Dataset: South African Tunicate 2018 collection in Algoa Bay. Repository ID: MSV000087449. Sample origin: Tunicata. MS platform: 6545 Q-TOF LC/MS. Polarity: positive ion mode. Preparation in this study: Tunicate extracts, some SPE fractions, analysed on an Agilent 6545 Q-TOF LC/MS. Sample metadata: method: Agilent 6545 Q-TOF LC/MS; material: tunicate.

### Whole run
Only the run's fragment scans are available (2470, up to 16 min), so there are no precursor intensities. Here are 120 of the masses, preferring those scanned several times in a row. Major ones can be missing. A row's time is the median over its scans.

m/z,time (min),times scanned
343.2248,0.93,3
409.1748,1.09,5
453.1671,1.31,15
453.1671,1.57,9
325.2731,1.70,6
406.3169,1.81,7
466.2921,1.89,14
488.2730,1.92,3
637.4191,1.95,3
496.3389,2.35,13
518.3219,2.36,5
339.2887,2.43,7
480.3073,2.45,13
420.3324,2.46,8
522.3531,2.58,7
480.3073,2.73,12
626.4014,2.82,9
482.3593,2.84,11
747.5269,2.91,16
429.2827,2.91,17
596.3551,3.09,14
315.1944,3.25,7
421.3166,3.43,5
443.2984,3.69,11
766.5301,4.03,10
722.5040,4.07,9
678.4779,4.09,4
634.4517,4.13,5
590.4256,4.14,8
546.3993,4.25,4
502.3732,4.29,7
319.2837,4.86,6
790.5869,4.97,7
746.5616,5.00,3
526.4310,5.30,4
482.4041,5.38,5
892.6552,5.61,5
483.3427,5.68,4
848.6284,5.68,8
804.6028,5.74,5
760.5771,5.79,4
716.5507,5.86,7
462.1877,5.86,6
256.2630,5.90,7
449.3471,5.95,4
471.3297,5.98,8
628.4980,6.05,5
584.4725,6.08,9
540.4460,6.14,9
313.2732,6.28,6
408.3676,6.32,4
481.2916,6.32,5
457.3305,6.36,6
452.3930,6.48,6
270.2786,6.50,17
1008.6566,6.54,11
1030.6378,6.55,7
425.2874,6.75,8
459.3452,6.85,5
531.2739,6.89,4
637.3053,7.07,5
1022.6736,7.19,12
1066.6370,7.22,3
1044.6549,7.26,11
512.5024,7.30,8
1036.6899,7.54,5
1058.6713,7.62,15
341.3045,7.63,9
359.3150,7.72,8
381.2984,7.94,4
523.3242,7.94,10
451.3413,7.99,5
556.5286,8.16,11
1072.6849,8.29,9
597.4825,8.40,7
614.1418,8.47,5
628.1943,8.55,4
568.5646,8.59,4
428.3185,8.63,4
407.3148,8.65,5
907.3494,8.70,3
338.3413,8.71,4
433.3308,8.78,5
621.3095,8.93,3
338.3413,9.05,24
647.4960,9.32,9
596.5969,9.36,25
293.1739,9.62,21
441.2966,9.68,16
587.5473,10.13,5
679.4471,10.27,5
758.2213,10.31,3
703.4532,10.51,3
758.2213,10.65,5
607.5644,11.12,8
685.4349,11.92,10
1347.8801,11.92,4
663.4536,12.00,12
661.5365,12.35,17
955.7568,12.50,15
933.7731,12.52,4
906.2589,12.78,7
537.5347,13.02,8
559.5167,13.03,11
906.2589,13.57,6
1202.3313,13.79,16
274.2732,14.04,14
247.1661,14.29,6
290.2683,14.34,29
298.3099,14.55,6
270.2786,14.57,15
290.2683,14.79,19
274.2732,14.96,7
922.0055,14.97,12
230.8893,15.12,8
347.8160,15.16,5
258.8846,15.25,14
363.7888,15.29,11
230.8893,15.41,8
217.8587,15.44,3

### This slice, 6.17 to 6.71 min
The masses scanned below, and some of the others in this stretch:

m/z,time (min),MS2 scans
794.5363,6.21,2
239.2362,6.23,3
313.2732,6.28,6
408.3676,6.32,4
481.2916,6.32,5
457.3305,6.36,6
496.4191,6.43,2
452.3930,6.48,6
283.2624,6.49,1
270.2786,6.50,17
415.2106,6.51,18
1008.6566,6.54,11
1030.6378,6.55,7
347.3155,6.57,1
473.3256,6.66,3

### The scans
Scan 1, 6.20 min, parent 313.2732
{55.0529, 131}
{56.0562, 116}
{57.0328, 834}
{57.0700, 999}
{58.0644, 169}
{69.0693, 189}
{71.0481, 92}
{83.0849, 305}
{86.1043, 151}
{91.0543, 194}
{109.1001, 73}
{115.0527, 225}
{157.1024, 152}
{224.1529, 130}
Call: Composition C19H37O3+; not identified further.

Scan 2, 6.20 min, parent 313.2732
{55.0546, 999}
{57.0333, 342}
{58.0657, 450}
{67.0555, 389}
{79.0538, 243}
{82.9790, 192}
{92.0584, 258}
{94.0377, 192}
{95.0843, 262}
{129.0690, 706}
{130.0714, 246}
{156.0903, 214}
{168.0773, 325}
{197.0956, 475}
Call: Likely formula C19H36O3 ([M+H]+, ion C19H37O3+).

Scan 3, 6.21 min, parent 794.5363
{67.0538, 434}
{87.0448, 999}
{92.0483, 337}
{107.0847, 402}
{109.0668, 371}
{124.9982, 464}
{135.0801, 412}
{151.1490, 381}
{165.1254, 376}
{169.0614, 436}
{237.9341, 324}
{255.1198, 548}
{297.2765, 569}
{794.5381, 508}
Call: Fragments with one fitting formula: 107.0847 C8H11+, 87.0448 C4H7O2+, 67.0538 C5H7+. No confident formula. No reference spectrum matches.

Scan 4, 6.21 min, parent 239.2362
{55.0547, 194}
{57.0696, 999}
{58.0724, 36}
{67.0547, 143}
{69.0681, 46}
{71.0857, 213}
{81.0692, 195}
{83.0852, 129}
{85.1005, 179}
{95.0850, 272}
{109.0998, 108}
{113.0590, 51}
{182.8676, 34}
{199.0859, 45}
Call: Fragment formulas: 95.0850 C7H11+, 71.0857 C5H11+, 57.0696 C4H9+. Composition C16H31O+; not identified further. Class: Fatty Acyls.

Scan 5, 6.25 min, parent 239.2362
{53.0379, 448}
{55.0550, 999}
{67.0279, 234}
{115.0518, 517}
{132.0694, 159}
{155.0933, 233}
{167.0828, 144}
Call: Tentative composition C16H31O+. This scan alone may not settle the call.

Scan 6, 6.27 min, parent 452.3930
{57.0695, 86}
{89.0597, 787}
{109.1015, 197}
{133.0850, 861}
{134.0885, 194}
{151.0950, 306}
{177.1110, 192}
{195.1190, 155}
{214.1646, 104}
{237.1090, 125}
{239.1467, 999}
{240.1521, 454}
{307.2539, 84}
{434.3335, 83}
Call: Tentative composition C24H54NO6+. This scan alone may not settle the call.

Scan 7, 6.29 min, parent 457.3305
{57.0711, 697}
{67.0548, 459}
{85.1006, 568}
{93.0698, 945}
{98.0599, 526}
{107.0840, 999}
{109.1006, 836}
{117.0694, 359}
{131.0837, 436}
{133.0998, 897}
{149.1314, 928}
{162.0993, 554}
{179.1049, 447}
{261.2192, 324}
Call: Tentative composition C29H45O4+.

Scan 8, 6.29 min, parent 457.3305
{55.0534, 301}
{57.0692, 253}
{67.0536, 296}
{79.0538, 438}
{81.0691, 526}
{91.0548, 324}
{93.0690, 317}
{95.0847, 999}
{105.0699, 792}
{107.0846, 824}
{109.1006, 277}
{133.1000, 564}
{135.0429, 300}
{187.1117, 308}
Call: Assigned product ions: 107.0846 C8H11+, 105.0699 C8H9+, 95.0847 C7H11+, 91.0548 C7H7+, 81.0691 C6H9+, 79.0538 C6H7+. Tentative composition C29H45O4+.

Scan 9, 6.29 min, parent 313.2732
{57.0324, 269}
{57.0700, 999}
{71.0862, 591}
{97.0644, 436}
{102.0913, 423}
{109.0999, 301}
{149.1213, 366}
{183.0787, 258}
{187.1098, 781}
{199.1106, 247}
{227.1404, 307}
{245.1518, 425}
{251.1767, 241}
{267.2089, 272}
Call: Fragments with one fitting formula: 102.0913 C5H12NO+, 71.0862 C5H11+, 57.0700 C4H9+. No confident formula. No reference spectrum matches.

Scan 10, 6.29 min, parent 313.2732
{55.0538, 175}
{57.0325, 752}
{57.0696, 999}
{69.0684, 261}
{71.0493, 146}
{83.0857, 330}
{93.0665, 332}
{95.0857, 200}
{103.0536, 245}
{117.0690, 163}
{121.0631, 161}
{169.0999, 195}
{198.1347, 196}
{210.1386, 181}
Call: Fragments: 103.0536 C8H7+, 83.0857 C6H11+, 57.0696 C4H9+, 57.0325 C3H5O+. Composition C19H37O3+; not identified further.

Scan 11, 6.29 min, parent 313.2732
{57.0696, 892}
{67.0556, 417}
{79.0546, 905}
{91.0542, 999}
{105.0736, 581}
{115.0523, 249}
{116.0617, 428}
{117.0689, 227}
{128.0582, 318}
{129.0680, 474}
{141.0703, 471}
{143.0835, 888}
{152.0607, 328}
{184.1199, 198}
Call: Fragment formulas: 91.0542 C7H7+, 79.0546 C6H7+. Tentative composition C19H37O3+.

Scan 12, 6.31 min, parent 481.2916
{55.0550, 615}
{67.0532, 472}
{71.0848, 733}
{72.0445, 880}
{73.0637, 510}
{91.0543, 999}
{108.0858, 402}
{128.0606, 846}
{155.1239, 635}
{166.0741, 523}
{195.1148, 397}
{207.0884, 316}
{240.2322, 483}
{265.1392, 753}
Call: Tentative composition C28H42NaO5+. This scan alone may not settle the call.

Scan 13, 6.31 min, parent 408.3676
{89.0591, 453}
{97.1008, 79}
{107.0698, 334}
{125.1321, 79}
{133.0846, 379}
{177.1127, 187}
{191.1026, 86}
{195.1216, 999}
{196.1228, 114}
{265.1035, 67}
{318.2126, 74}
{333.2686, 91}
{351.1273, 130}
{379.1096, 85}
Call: [M+NH4]+ of C22H46O5; a weak lead is 2-[2-[2-(2-tetradecoxyethoxy)ethoxy]ethoxy]ethanol, CCCCCCCCCCCCCCOCCOCCOCCOCCO or something close to it. Class: Organooxygen compounds. This scan alone may not settle the call.

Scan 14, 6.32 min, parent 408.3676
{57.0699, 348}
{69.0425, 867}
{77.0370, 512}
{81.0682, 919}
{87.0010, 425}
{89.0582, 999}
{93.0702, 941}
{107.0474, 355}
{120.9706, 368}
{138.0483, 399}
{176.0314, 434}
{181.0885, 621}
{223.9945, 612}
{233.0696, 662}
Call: Composition C22H50NO5+; not identified further. This scan alone may not settle the call. Much of the strong signal is not assigned to this ion.

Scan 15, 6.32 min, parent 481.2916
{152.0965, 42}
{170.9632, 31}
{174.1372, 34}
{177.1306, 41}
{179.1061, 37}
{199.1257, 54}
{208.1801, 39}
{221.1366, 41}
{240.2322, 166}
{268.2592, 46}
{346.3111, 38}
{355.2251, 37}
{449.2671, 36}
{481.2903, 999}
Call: Tentative composition C28H42NaO5+. This scan alone may not settle the call.

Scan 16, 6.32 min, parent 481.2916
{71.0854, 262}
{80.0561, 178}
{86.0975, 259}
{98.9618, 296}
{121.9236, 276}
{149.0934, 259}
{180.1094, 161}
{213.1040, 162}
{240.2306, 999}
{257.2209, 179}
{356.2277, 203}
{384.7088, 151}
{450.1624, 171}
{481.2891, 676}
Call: Fragments with one fitting formula: 71.0854 C5H11+. No confident formula. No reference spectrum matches.

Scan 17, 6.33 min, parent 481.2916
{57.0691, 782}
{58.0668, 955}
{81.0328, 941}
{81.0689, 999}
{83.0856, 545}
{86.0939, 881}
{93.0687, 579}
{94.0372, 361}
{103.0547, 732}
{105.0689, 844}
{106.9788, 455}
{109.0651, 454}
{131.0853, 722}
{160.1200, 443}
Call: Likely formula C28H42O5 ([M+Na]+, ion C28H42NaO5+). This scan alone may not settle the call.
Candidates for C28H42O5 [M+Na]+, with the chance of each: Chaxine B, CC(C)C(C)C=CC(C)C1CCC2C(=CC(=O)OC3(C)CCC(O)CC3=O)C(=O)CCC21C (29%); CC(C)C(C)C=CC(C)C1CCC2C(=CC(=O)OC3CCC(C)(O)C(=O)C3)C(=O)CCC21C (4%); other (67%)

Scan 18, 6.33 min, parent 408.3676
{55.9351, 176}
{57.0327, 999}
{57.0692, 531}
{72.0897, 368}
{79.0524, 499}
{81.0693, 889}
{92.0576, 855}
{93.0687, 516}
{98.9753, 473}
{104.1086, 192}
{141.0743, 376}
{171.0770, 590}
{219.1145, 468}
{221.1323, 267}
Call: Tentative composition C22H50NO5+. This scan alone may not settle the call. Much of the strong signal is not assigned to this ion.

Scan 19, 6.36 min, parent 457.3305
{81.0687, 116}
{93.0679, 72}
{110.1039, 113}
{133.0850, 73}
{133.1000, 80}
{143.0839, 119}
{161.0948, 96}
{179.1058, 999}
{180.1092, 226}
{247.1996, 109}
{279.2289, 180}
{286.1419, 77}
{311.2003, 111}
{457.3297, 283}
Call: Fragments: 311.2003 C21H27O2+, 179.1058 C11H15O2+. Tentative composition C29H45O4+.
Candidates for C29H44O4 [M+H]+, with the chance of each: CC(C)(C)c1cc(OCc2c(O)cc(C(C)(C)C)c(O)c2C(C)(C)C)c(C(C)(C)C)cc1O (19%); CC(C)=CCCC1=C2C(CC3(C)C2CC(O)C2C4(C)CCC(O)C(C)C4CCC23C)OC1=O (5%); other (76%)

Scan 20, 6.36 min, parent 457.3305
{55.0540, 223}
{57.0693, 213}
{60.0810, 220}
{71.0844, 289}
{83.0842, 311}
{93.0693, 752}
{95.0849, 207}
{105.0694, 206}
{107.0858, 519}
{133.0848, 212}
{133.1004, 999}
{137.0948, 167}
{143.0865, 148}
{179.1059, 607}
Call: Peaks explained: 179.1059 C11H15O2+, 133.1004 C10H13+, 93.0693 C7H9+. Tentative composition C29H45O4+.

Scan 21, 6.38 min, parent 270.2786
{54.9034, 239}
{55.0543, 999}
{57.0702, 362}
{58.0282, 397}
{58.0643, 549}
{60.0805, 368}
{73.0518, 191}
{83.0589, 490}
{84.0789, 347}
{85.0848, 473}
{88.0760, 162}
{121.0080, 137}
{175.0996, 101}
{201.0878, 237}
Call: Assigned ions: 60.0805 C3H10N+, 58.0643 C3H8N+, 58.0282 C2H4NO+, 55.0543 C4H7+. Likely formula C17H35NO ([M+H]+, ion C17H36NO+).

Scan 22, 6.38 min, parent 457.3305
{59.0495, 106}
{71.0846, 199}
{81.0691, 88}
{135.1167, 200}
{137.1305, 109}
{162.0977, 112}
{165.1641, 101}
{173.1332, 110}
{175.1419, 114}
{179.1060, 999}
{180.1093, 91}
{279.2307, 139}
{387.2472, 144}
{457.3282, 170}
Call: Assigned ions: 179.1060 C11H15O2+, 135.1167 C10H15+, 71.0846 C5H11+. Tentative composition C29H45O4+.

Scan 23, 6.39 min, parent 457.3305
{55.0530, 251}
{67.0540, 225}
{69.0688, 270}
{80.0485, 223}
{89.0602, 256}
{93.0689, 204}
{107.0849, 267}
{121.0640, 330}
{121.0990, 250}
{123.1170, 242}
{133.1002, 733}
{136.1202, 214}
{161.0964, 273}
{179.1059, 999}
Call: Fragments: 179.1059 C11H15O2+, 161.0964 C11H13O+, 133.1002 C10H13+, 123.1170 C9H15+, 121.0640 C8H9O+, 107.0849 C8H11+. Tentative composition C29H45O4+.
Candidates for C29H44O4 [M+H]+, with the chance of each: CC(C)=CCCC1=C2C(CC3(C)C2CC(O)C2C4(C)CCC(O)C(C)C4CCC23C)OC1=O (38%); CC(=O)OC1CC2C3CCC4=CC(=O)C=CC4(C)C3CCC2(C)C1C(C)(O)CCCC(C)C (5%); other (57%)

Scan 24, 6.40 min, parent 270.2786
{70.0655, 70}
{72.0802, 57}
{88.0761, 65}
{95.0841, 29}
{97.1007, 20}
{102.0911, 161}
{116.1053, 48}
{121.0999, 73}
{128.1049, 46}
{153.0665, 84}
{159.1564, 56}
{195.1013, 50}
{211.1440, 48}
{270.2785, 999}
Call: Assigned product ions: 102.0911 C5H12NO+, 88.0761 C4H10NO+, 70.0655 C4H8N+. Likely formula C17H35NO ([M+H]+, ion C17H36NO+).

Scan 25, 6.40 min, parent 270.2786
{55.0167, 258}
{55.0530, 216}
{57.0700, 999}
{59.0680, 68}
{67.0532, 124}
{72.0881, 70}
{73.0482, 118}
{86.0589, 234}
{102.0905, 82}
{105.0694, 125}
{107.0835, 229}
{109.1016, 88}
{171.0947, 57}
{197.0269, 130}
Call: Fragment formulas: 67.0532 C5H7+, 57.0700 C4H9+. Tentative composition C17H36NO+.

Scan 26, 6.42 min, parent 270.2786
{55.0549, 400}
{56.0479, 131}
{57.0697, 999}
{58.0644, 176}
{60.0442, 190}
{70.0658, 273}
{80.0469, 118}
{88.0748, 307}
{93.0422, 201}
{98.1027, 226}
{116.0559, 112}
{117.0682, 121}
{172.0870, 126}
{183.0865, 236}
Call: Assigned product ions: 88.0748 C4H10NO+, 70.0658 C4H8N+, 57.0697 C4H9+, 55.0549 C4H7+. Likely formula C17H35NO ([M+H]+, ion C17H36NO+).
Candidates for C17H35NO [M+H]+, with the chance of each: 4-tridecylmorpholine, CCCCCCCCCCCCCN1CCOCC1 (46%); Capsi-amide, CC(=O)NCCCCCCCCCCCCC(C)C (7%); other (47%)

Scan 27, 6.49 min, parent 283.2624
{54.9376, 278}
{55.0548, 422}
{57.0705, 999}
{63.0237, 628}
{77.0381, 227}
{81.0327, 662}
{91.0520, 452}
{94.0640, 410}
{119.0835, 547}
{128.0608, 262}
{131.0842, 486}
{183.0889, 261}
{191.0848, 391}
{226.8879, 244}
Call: Fragment formulas: 81.0327 C5H5O+, 63.0237 C5H3+, 57.0705 C4H9+, 55.0548 C4H7+. Tentative composition C18H35O2+.

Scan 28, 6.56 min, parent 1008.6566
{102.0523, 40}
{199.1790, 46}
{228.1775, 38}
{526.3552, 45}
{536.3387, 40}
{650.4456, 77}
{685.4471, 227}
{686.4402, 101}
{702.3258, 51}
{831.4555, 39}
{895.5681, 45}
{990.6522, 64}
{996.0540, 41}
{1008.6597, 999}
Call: Likely formula C51H89N7O13 ([M+H]+, ion C51H90N7O13+). Class: Peptidomimetics.
Candidates for C51H89N7O13 [M+H]+, with the chance of each: Surfactin A, CC(C)CCCCCCCC1CC(=O)NC(CCC(=O)O)C(=O)NC(CC(C)C)C(=O)NC(CC(C)C)C(=O)NC(C(C)C)C(=O)NC(CC(=O)O)C(=O)NC(CC(C)C)C(=O)NC(CC(C)C)C(=O)O1 (14%); CCC(C)CCCCCCC1CC(=O)NC(CCC(=O)O)C(=O)NC(CC(C)C)C(=O)NC(CC(C)C)C(=O)NC(C(C)C)C(=O)NC(CC(=O)O)C(=O)NC(CC(C)C)C(=O)NC(CC(C)C)C(=O)O1 (4%); other (82%)

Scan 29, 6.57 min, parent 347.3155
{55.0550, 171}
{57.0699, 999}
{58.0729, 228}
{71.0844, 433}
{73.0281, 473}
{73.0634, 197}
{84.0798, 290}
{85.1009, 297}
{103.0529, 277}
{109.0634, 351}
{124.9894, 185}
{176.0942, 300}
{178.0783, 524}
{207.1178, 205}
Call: Fragments with one fitting formula: 85.1009 C6H13+, 73.0281 C3H5O2+, 57.0699 C4H9+, 55.0550 C4H7+. No confident formula. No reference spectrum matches.

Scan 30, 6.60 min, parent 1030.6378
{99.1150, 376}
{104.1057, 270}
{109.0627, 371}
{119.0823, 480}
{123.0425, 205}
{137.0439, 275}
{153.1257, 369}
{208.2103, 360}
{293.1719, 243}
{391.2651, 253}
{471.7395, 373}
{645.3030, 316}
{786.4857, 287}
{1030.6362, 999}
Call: Appears at about the same time as scan 28, and together they fit one molecule, C51H89N7O13, as [M+H]+ there and [M+Na]+ here. That would make the ion C51H89N7NaO13+.

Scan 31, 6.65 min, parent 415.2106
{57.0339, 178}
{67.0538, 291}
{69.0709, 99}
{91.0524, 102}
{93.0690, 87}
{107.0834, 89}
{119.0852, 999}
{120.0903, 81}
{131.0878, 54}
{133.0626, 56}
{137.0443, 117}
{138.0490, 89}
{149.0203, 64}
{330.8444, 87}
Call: Assigned product ions: 119.0852 C9H11+, 67.0538 C5H7+. Tentative composition C24H31O6+.

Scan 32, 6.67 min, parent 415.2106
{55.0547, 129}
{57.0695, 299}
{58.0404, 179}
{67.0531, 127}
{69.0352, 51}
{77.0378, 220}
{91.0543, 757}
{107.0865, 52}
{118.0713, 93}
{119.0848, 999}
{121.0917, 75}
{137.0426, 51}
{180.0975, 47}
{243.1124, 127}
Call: Peaks explained: 119.0848 C9H11+, 91.0543 C7H7+, 77.0378 C6H5+, 57.0695 C4H9+. Composition C24H31O6+; not identified further.

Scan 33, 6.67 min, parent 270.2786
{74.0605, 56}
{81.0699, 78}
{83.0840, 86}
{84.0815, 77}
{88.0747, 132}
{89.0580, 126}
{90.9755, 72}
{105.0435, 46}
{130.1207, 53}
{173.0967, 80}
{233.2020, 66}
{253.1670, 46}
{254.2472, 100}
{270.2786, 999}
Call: Fragment formulas: 254.2472 C16H32NO+, 88.0747 C4H10NO+, 81.0699 C6H9+. Tentative composition C17H36NO+.

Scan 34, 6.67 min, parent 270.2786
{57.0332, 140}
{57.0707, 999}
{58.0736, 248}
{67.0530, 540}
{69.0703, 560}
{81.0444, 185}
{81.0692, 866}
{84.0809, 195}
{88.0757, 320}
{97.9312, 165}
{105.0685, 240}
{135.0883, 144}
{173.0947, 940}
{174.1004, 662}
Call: Assigned product ions: 81.0692 C6H9+, 69.0703 C5H9+, 57.0707 C4H9+. Likely formula C17H35NO ([M+H]+, ion C17H36NO+).

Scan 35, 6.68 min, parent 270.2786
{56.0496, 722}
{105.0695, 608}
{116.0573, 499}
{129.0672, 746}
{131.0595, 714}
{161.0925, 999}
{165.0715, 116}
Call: Composition C17H36NO+; not identified further. This scan alone may not settle the call. Much of the strong signal is not assigned to this ion.

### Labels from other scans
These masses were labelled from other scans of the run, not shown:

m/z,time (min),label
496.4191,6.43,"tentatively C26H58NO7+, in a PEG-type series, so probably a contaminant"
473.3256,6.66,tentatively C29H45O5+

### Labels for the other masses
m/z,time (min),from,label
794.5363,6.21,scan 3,unknown
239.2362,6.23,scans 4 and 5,C16H31O+
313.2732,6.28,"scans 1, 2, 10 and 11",probably C19H36O3 [M+H]+
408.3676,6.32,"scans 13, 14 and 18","tentatively 2-[2-[2-(2-tetradecoxyethoxy)ethoxy]ethoxy]ethanol or an isomer, C22H46O5 [M+NH4]+, usually a lab contaminant"
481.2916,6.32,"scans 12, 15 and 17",probably C28H42O5 [M+Na]+
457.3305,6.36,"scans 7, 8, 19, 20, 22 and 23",tentatively C29H45O4+
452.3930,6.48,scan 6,"tentatively C24H54NO6+, in a PEG-type series, so probably a contaminant"
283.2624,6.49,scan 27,tentatively C18H35O2+
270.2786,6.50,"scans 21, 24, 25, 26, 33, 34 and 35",probably C17H35NO [M+H]+
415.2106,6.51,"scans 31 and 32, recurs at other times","tentatively C24H31O6+ (perhaps background, or a peak's tail)"
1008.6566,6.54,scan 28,probably C51H89N7O13 [M+H]+
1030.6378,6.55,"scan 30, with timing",probably [M+Na]+ of the molecule that gives 1008.6566 (C51H89N7O13)
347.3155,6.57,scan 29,unknown

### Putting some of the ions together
- At 6.54 min, 2 masses probably come from one molecule, C51H89N7O13: 1008.6566 [M+H]+ and 1030.6378 [M+Na]+.